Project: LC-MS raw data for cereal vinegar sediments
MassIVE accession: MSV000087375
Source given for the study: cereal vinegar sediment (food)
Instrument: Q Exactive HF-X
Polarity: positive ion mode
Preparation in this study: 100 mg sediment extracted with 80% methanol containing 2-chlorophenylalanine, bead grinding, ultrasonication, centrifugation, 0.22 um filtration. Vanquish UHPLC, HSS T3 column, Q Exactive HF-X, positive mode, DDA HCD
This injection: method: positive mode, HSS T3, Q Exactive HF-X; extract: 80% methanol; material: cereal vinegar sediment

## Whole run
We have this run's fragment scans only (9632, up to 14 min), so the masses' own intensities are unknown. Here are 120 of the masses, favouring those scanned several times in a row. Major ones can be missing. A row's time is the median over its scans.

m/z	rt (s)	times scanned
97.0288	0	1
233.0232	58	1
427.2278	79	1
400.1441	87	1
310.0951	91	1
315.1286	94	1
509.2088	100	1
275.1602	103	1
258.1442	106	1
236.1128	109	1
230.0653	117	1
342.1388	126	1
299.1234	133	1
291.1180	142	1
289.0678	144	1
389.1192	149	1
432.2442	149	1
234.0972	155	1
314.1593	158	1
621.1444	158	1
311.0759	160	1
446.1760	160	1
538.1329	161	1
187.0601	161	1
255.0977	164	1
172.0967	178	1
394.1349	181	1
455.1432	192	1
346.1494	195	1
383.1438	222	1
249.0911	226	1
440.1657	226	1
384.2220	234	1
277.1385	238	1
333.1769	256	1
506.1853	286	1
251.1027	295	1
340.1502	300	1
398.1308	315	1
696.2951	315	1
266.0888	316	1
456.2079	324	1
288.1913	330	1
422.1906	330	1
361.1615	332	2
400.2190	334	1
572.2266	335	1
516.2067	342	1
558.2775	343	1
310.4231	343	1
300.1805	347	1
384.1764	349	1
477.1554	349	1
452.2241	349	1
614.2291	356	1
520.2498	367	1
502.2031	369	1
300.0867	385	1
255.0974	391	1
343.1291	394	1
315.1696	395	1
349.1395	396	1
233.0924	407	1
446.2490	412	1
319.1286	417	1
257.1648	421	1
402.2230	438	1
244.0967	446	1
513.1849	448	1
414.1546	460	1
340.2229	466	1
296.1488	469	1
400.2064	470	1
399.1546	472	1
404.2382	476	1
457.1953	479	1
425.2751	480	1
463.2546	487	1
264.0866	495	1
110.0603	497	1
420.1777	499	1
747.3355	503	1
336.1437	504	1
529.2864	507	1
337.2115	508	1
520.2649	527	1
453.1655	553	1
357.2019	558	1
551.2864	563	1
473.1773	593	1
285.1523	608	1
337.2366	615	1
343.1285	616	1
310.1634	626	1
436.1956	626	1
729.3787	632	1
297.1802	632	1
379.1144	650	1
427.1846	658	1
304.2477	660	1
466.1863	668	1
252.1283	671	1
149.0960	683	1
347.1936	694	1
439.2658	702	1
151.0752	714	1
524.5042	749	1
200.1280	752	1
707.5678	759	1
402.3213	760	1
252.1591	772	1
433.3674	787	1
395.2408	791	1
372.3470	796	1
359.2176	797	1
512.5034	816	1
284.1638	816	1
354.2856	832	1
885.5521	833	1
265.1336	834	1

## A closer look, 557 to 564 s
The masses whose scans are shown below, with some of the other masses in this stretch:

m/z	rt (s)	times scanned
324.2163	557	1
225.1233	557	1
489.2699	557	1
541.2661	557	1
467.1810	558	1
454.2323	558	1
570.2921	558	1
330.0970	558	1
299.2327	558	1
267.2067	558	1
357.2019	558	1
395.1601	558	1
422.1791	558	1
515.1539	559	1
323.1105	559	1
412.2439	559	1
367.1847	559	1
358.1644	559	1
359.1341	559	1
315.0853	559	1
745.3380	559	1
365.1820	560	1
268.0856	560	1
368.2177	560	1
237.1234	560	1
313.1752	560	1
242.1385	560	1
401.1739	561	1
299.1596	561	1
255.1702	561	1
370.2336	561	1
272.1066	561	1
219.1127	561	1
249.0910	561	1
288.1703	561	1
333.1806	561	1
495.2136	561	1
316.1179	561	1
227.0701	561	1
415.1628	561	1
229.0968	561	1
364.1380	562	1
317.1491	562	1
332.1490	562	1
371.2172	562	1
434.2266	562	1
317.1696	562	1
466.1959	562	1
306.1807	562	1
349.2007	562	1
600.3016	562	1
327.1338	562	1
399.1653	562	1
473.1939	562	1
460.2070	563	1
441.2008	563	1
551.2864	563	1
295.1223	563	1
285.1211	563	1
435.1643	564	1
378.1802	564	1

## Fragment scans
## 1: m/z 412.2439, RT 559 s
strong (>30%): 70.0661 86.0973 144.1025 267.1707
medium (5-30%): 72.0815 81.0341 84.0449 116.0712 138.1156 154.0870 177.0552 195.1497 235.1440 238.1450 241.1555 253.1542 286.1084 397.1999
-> Tentatively CCCNC(=O)C1OC1C(=O)NC(C(=O)N1CCCC1C(=O)OCC)C(C)CC or a related isomer (C20H33N3O6, [M+H]+). (p = 0.51).
Peak assignments: 267.1707 = C14H23N2O3+; 241.1555 = C12H21N2O3+; 238.1450 = C13H20NO3+; 195.1497 = C11H19N2O+; 177.0552 = C10H9O3+; 154.0870 = C8H12NO2+; 144.1025 = C7H14NO2+; 116.0712 = C5H10NO2+; 86.0973 = C5H12N+; 84.0449 = C4H6NO+; 81.0341 = C5H5O+; 72.0815 = C4H10N+; 70.0661 = C4H8N+
Structure candidates for C20H33N3O6 [M+H]+, most likely first: CCCNC(=O)C1OC1C(=O)NC(C(=O)N1CCCC1C(=O)OCC)C(C)CC, p=0.11; other, p=0.89

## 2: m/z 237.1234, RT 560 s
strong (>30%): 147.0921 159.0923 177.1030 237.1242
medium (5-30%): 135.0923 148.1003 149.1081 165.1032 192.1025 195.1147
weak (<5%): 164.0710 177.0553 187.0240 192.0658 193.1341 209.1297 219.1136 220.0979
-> Ion formula C12H17N2O3+; adduct and structure open. (p = 1.00).
Peak assignments: 237.1242 = precursor; 220.0979 = C12H14NO3+; 219.1136 = C12H15N2O2+; 209.1297 = C11H17N2O2+; 193.1341 = C11H17N2O+; 192.1025 = C11H14NO2+; 192.0658 = C10H10NO3+; 177.1030 = C10H13N2O+; 177.0553 = C10H9O3+; 165.1032 = C9H13N2O+; 164.0710 = C9H10NO2+; 159.0923 = C10H11N2+; 149.1081 = C9H13N2+; 148.1003 = C9H12N2+•; 147.0921 = C9H11N2+; 135.0923 = C8H11N2+

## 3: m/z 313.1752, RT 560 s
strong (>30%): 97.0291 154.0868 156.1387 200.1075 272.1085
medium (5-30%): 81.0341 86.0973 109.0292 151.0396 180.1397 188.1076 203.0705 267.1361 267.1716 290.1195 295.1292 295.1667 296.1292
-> C15H25N2O5+; most likely C15H24N2O5 as [M+H]+. No structure assigned. A better scan would help confirm this. (p = 0.70).
Peak assignments: 295.1667 = C15H23N2O4+; 267.1716 = C14H23N2O3+; 267.1361 = C13H19N2O4+; 203.0705 = C12H11O3+; 200.1075 = C13H14NO+; 188.1076 = C12H14NO+; 180.1397 = C11H18NO+; 156.1387 = C9H18NO+; 154.0868 = C8H12NO2+; 151.0396 = C8H7O3+; 109.0292 = C6H5O2+; 97.0291 = C5H5O2+; 86.0973 = C5H12N+; 81.0341 = C5H5O+

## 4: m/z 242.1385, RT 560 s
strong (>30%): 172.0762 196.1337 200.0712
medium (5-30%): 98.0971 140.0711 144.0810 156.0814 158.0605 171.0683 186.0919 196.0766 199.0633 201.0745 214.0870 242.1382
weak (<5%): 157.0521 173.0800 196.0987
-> C12H20NO4+; most likely C12H19NO4 as [M+H]+. No structure assigned. (p = 0.85). Likely class: Carboxylic acids and derivatives.
Peak assignments: 242.1382 = precursor; 196.1337 = C11H18NO2+; 196.0987 = C10H14NO3+; 172.0762 = C11H10NO+; 158.0605 = C10H8NO+; 156.0814 = C11H10N+; 144.0810 = C10H10N+; 140.0711 = C7H10NO2+; 98.0971 = C6H12N+

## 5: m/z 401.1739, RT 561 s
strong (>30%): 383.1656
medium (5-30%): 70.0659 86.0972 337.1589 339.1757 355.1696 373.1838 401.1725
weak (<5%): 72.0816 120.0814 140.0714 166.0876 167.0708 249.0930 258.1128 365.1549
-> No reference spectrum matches. Formula candidates: C18H29N2O6S+ 0.78. If right, neutral C18H28N2O6S, [M+H]+. Assuming C18H29N2O6S+: fragment formulas: 383.1656 C18H27N2O5S+, 365.1549 C18H25N2O4S+, 355.1696 C17H27N2O4S+, 339.1757 C17H27N2O3S+, 337.1589 C17H25N2O3S+, 167.0708 C9H11O3+, 86.0972 C5H12N+, 70.0659 C4H8N+. Neutral losses: H2O to 383.1656, CH2O2 to 355.1696.

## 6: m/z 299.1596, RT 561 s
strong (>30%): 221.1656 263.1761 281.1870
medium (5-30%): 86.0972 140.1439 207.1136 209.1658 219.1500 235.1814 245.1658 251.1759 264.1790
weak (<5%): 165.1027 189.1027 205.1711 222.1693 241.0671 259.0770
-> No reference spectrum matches. No confident formula. By mass alone: 140.1439 C9H18N+, 86.0972 C5H12N+.

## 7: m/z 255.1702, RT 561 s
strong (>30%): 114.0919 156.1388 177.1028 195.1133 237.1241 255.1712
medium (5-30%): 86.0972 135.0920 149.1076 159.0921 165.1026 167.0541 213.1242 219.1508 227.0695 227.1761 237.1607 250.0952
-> Tentative composition C13H23N2O3+. (p = 0.82).
Peak assignments: 255.1712 = precursor; 237.1607 = C13H21N2O2+; 227.1761 = C12H23N2O2+; 219.1508 = C13H19N2O+; 213.1242 = C10H17N2O3+; 195.1133 = C10H15N2O2+; 177.1028 = C10H13N2O+; 165.1026 = C9H13N2O+; 159.0921 = C10H11N2+; 156.1388 = C9H18NO+; 149.1076 = C9H13N2+; 135.0920 = C8H11N2+; 114.0919 = C6H12NO+; 86.0972 = C5H12N+

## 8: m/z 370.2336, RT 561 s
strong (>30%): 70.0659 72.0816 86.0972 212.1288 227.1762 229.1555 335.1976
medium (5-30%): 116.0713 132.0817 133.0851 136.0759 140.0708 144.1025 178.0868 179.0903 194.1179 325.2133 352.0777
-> C18H32N3O5+; most likely C18H31N3O5 as [M+H]+. No structure assigned. (p = 0.77).
Peak assignments: 335.1976 = C18H27N2O4+; 325.2133 = C17H29N2O4+; 229.1555 = C11H21N2O3+; 227.1762 = C12H23N2O2+; 212.1288 = C11H18NO3+; 194.1179 = C11H16NO2+; 178.0868 = C10H12NO2+; 144.1025 = C7H14NO2+; 140.0708 = C7H10NO2+; 136.0759 = C8H10NO+; 132.0817 = C9H10N+; 116.0713 = C5H10NO2+; 86.0972 = C5H12N+; 72.0816 = C4H10N+; 70.0659 = C4H8N+

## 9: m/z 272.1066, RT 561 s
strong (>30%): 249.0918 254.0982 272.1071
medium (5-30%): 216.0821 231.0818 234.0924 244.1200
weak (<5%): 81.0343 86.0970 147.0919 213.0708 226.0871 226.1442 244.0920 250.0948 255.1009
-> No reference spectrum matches. No confident formula. Neutral losses: H2O to 254.0982. By mass alone: 81.0343 C5H5O+.

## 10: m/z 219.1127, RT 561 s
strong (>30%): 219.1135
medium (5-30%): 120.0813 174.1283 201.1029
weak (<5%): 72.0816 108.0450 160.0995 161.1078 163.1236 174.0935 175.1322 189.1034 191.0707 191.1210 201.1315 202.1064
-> C12H15N2O2+; most likely C12H14N2O2 as [M+H]+. No structure assigned. (p = 0.77).
Peak assignments: 219.1135 = precursor; 201.1029 = C12H13N2O+; 189.1034 = C11H13N2O+; 163.1236 = C10H15N2+; 161.1078 = C10H13N2+; 120.0813 = C8H10N+; 108.0450 = C6H6NO+; 72.0816 = C4H10N+

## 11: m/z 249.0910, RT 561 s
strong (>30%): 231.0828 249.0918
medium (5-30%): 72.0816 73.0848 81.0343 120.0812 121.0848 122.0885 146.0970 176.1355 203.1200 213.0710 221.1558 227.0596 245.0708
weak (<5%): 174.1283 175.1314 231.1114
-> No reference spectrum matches. No confident formula. Neutral losses: H2O to 231.0828, 2 H2O to 213.0710. By mass alone: 174.1283 C12H16N+, 146.0970 C10H12N+, 120.0812 C8H10N+, 81.0343 C5H5O+, 72.0816 C4H10N+. Commonly read as 120.0812 (phenylalanine immonium), though other structures fit.

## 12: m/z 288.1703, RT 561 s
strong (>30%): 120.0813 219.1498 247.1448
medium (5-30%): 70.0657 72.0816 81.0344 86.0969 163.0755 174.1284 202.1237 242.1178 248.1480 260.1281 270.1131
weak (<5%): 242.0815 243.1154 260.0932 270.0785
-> Tentative composition C16H22N3O2+. (p = 0.72).
Peak assignments: 247.1448 = C14H19N2O2+; 242.1178 = C15H16NO2+; 219.1498 = C13H19N2O+; 202.1237 = C13H16NO+; 174.1284 = C12H16N+; 163.0755 = C10H11O2+; 120.0813 = C8H10N+; 86.0969 = C5H12N+; 81.0344 = C5H5O+; 72.0816 = C4H10N+; 70.0657 = C4H8N+

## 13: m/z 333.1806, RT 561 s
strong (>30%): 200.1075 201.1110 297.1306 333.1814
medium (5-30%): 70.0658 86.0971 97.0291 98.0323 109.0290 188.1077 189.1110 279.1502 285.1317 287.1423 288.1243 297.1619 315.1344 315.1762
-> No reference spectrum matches. No confident formula. Neutral losses: 2 H2O to 297.1619. By mass alone: 109.0290 C6H5O2+, 97.0291 C5H5O2+, 86.0971 C5H12N+, 70.0658 C4H8N+.

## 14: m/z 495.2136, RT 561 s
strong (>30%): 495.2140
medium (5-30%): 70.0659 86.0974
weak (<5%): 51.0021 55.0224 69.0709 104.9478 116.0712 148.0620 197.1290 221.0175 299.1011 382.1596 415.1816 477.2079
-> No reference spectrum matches. No confident formula. By mass alone: 148.0620 C6H6N5+, 116.0712 C5H10NO2+, 70.0659 C4H8N+. Commonly read as 70.0659 (proline immonium), though other structures fit.

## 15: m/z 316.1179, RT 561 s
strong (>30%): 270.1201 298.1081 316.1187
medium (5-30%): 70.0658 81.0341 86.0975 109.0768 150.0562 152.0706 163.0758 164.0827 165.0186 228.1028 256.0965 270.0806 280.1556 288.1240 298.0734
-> C17H18NO5+; most likely C17H17NO5 as [M+H]+. No structure assigned. (p = 0.81).
Peak assignments: 316.1187 = precursor; 298.1081 = C17H16NO4+; 288.1240 = C16H18NO4+; 228.1028 = C14H14NO2+; 165.0186 = C8H5O4+; 163.0758 = C10H11O2+; 152.0706 = C8H10NO2+; 150.0562 = C8H8NO2+; 86.0975 = C5H12N+; 81.0341 = C5H5O+; 70.0658 = C4H8N+

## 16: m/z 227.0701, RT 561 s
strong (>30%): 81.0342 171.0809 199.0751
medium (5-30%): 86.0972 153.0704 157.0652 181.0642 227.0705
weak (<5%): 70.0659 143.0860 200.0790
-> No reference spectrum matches. No confident formula. Neutral losses: CO to 199.0751. By mass alone: 86.0972 C5H12N+, 81.0342 C5H5O+.

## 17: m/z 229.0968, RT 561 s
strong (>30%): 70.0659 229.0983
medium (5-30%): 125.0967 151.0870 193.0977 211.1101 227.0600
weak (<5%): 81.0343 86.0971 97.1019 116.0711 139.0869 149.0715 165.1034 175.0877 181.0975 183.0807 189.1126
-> Tentative composition C13H13N2O2+.

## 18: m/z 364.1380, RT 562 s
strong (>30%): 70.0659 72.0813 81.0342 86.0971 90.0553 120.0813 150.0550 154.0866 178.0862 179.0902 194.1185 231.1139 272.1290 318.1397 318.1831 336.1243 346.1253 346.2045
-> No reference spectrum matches. No confident formula. By mass alone: 154.0866 C8H12NO2+, 120.0813 C8H10N+, 90.0553 C3H8NO2+, 86.0971 C5H12N+, 81.0342 C5H5O+, 72.0813 C4H10N+, 70.0659 C4H8N+. Commonly read as 120.0813 (phenylalanine immonium), 86.0971 (leucine or isoleucine immonium), 70.0659 (proline immonium), though other structures fit.

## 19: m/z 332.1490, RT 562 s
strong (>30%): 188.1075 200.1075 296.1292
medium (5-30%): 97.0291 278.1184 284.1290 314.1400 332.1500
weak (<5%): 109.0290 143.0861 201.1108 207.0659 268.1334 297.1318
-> Ion formula C18H22NO5+; adduct and structure open. (p = 1.00).
Peak assignments: 332.1500 = precursor; 314.1400 = C18H20NO4+; 296.1292 = C18H18NO3+; 284.1290 = C17H18NO3+; 278.1184 = C18H16NO2+; 200.1075 = C13H14NO+; 188.1075 = C12H14NO+; 97.0291 = C5H5O2+

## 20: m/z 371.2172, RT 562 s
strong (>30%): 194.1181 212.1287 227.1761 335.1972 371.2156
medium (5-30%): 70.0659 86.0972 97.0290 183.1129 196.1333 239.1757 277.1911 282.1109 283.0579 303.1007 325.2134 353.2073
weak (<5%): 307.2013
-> Ion formula C18H31N2O6+; adduct and structure open. (p = 0.99).
Peak assignments: 371.2156 = precursor; 335.1972 = C18H27N2O4+; 325.2134 = C17H29N2O4+; 282.1109 = C14H18O6+•; 239.1757 = C13H23N2O2+; 227.1761 = C12H23N2O2+; 212.1287 = C11H18NO3+; 196.1333 = C11H18NO2+; 194.1181 = C11H16NO2+; 183.1129 = C9H15N2O2+; 97.0290 = C5H5O2+; 86.0972 = C5H12N+; 70.0659 = C4H8N+

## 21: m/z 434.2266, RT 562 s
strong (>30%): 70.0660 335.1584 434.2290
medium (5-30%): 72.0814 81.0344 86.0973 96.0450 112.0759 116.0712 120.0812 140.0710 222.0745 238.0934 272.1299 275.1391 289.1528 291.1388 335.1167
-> Elutes with scan 1, and the two masses fit one molecule, C20H33N3O6, as [M+H]+ there and [M+Na]+ here. The ion is then C20H33N3NaO6+.
Peak assignments: 434.2290 = precursor; 335.1584 = C15H24N2NaO5+; 289.1528 = C14H22N2NaO3+; 222.0745 = C9H13NNaO4+; 140.0710 = C7H10NO2+; 120.0812 = C8H10N+; 116.0712 = C5H10NO2+; 112.0759 = C6H10NO+; 96.0450 = C5H6NO+; 86.0973 = C5H12N+; 81.0344 = C5H5O+; 72.0814 = C4H10N+; 70.0660 = C4H8N+

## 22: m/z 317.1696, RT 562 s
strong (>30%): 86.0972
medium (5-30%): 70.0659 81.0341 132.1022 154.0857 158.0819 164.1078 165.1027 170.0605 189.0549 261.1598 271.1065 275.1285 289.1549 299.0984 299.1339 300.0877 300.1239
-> Tentative composition C14H25N2O6+. A better scan would help confirm this. (p = 0.74).
Peak assignments: 189.0549 = C11H9O3+; 170.0605 = C11H8NO+; 165.1027 = C9H13N2O+; 164.1078 = C10H14NO+; 158.0819 = C7H12NO3+; 132.1022 = C6H14NO2+; 86.0972 = C5H12N+; 81.0341 = C5H5O+; 70.0659 = C4H8N+

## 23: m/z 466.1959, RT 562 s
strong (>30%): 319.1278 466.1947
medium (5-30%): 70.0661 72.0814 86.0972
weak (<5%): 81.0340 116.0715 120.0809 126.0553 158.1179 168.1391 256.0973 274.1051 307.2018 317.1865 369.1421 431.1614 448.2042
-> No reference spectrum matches. No confident formula. By mass alone: 120.0809 C8H10N+, 86.0972 C5H12N+, 72.0814 C4H10N+. Commonly read as 86.0972 (leucine or isoleucine immonium), though other structures fit.

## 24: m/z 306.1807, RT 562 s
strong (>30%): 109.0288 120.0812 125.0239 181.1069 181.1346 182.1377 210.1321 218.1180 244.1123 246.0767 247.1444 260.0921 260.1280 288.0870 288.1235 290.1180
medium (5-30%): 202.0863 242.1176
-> Tentative composition C16H24N3O3+. Another ion of the same compound would help confirm this.

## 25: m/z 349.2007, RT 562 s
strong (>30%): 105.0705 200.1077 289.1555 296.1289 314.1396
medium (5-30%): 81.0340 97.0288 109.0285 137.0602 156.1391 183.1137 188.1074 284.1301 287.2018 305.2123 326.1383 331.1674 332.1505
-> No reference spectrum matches. No confident formula. Neutral losses: CO2 to 305.2123. By mass alone: 156.1391 C9H18NO+, 109.0285 C6H5O2+, 105.0705 C8H9+, 97.0288 C5H5O2+, 81.0340 C5H5O+.

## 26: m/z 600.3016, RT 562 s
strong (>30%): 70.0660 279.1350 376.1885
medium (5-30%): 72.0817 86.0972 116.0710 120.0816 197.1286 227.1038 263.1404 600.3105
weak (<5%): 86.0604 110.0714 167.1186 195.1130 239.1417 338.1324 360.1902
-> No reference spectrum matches. No confident formula. By mass alone: 120.0816 C8H10N+, 116.0710 C5H10NO2+, 86.0972 C5H12N+, 70.0660 C4H8N+. Commonly read as 86.0972 (leucine or isoleucine immonium), 70.0660 (proline immonium), though other structures fit.

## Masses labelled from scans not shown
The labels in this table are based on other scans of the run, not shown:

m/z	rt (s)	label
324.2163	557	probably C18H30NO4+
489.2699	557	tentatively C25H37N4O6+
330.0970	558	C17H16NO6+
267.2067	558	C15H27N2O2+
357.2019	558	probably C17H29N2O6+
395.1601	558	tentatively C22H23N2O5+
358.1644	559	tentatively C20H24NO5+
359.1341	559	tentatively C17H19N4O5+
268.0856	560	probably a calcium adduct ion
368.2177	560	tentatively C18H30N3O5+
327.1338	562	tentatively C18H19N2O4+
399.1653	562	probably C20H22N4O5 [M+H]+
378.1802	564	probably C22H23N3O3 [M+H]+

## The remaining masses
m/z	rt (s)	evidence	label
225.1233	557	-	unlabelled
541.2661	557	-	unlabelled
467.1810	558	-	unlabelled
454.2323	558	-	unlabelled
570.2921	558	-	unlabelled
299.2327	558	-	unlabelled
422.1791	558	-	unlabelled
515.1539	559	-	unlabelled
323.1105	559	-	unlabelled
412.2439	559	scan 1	tentatively CCCNC(=O)C1OC1C(=O)NC(C(=O)N1CCCC1C(=O)OCC)C(C)CC or an isomer, C20H33N3O6 [M+H]+
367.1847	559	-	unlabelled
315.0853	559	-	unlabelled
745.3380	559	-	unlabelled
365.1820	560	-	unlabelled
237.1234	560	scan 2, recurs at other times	C12H17N2O3+ (perhaps background, or a peak's tail)
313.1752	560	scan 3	probably C15H24N2O5 [M+H]+
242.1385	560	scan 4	probably C12H19NO4 [M+H]+
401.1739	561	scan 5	unlabelled
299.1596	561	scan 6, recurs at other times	unlabelled (perhaps background, or a peak's tail)
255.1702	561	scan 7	tentatively C13H23N2O3+
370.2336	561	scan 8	probably C18H31N3O5 [M+H]+
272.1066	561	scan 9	unlabelled
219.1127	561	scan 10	probably C12H14N2O2 [M+H]+
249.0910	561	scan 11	unlabelled
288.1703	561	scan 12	tentatively C16H22N3O2+
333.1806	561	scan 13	unlabelled
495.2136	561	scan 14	unlabelled
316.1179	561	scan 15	probably C17H17NO5 [M+H]+
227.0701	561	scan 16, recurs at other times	unlabelled (perhaps background, or a peak's tail)
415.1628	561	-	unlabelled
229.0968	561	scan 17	tentatively C13H13N2O2+
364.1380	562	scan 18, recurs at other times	unlabelled (perhaps background, or a peak's tail)
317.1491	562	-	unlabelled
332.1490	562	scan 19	C18H22NO5+
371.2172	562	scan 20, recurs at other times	C18H31N2O6+ (perhaps background, or a peak's tail)
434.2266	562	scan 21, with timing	probably [M+Na]+ of the molecule that gives 412.2439 (C20H33N3O6)
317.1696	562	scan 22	tentatively C14H25N2O6+
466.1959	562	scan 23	unlabelled
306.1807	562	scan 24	tentatively C16H24N3O3+
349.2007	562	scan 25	unlabelled
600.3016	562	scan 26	unlabelled
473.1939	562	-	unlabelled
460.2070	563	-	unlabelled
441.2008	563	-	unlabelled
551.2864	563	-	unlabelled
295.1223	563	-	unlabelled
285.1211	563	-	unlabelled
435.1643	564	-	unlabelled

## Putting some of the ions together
- At 559 s, 2 masses probably come from one molecule, tentatively CCCNC(=O)C1OC1C(=O)NC(C(=O)N1CCCC1C(=O)OCC)C(C)CC or an isomer (C20H33N3O6): 412.2439 [M+H]+ and 434.2266 [M+Na]+.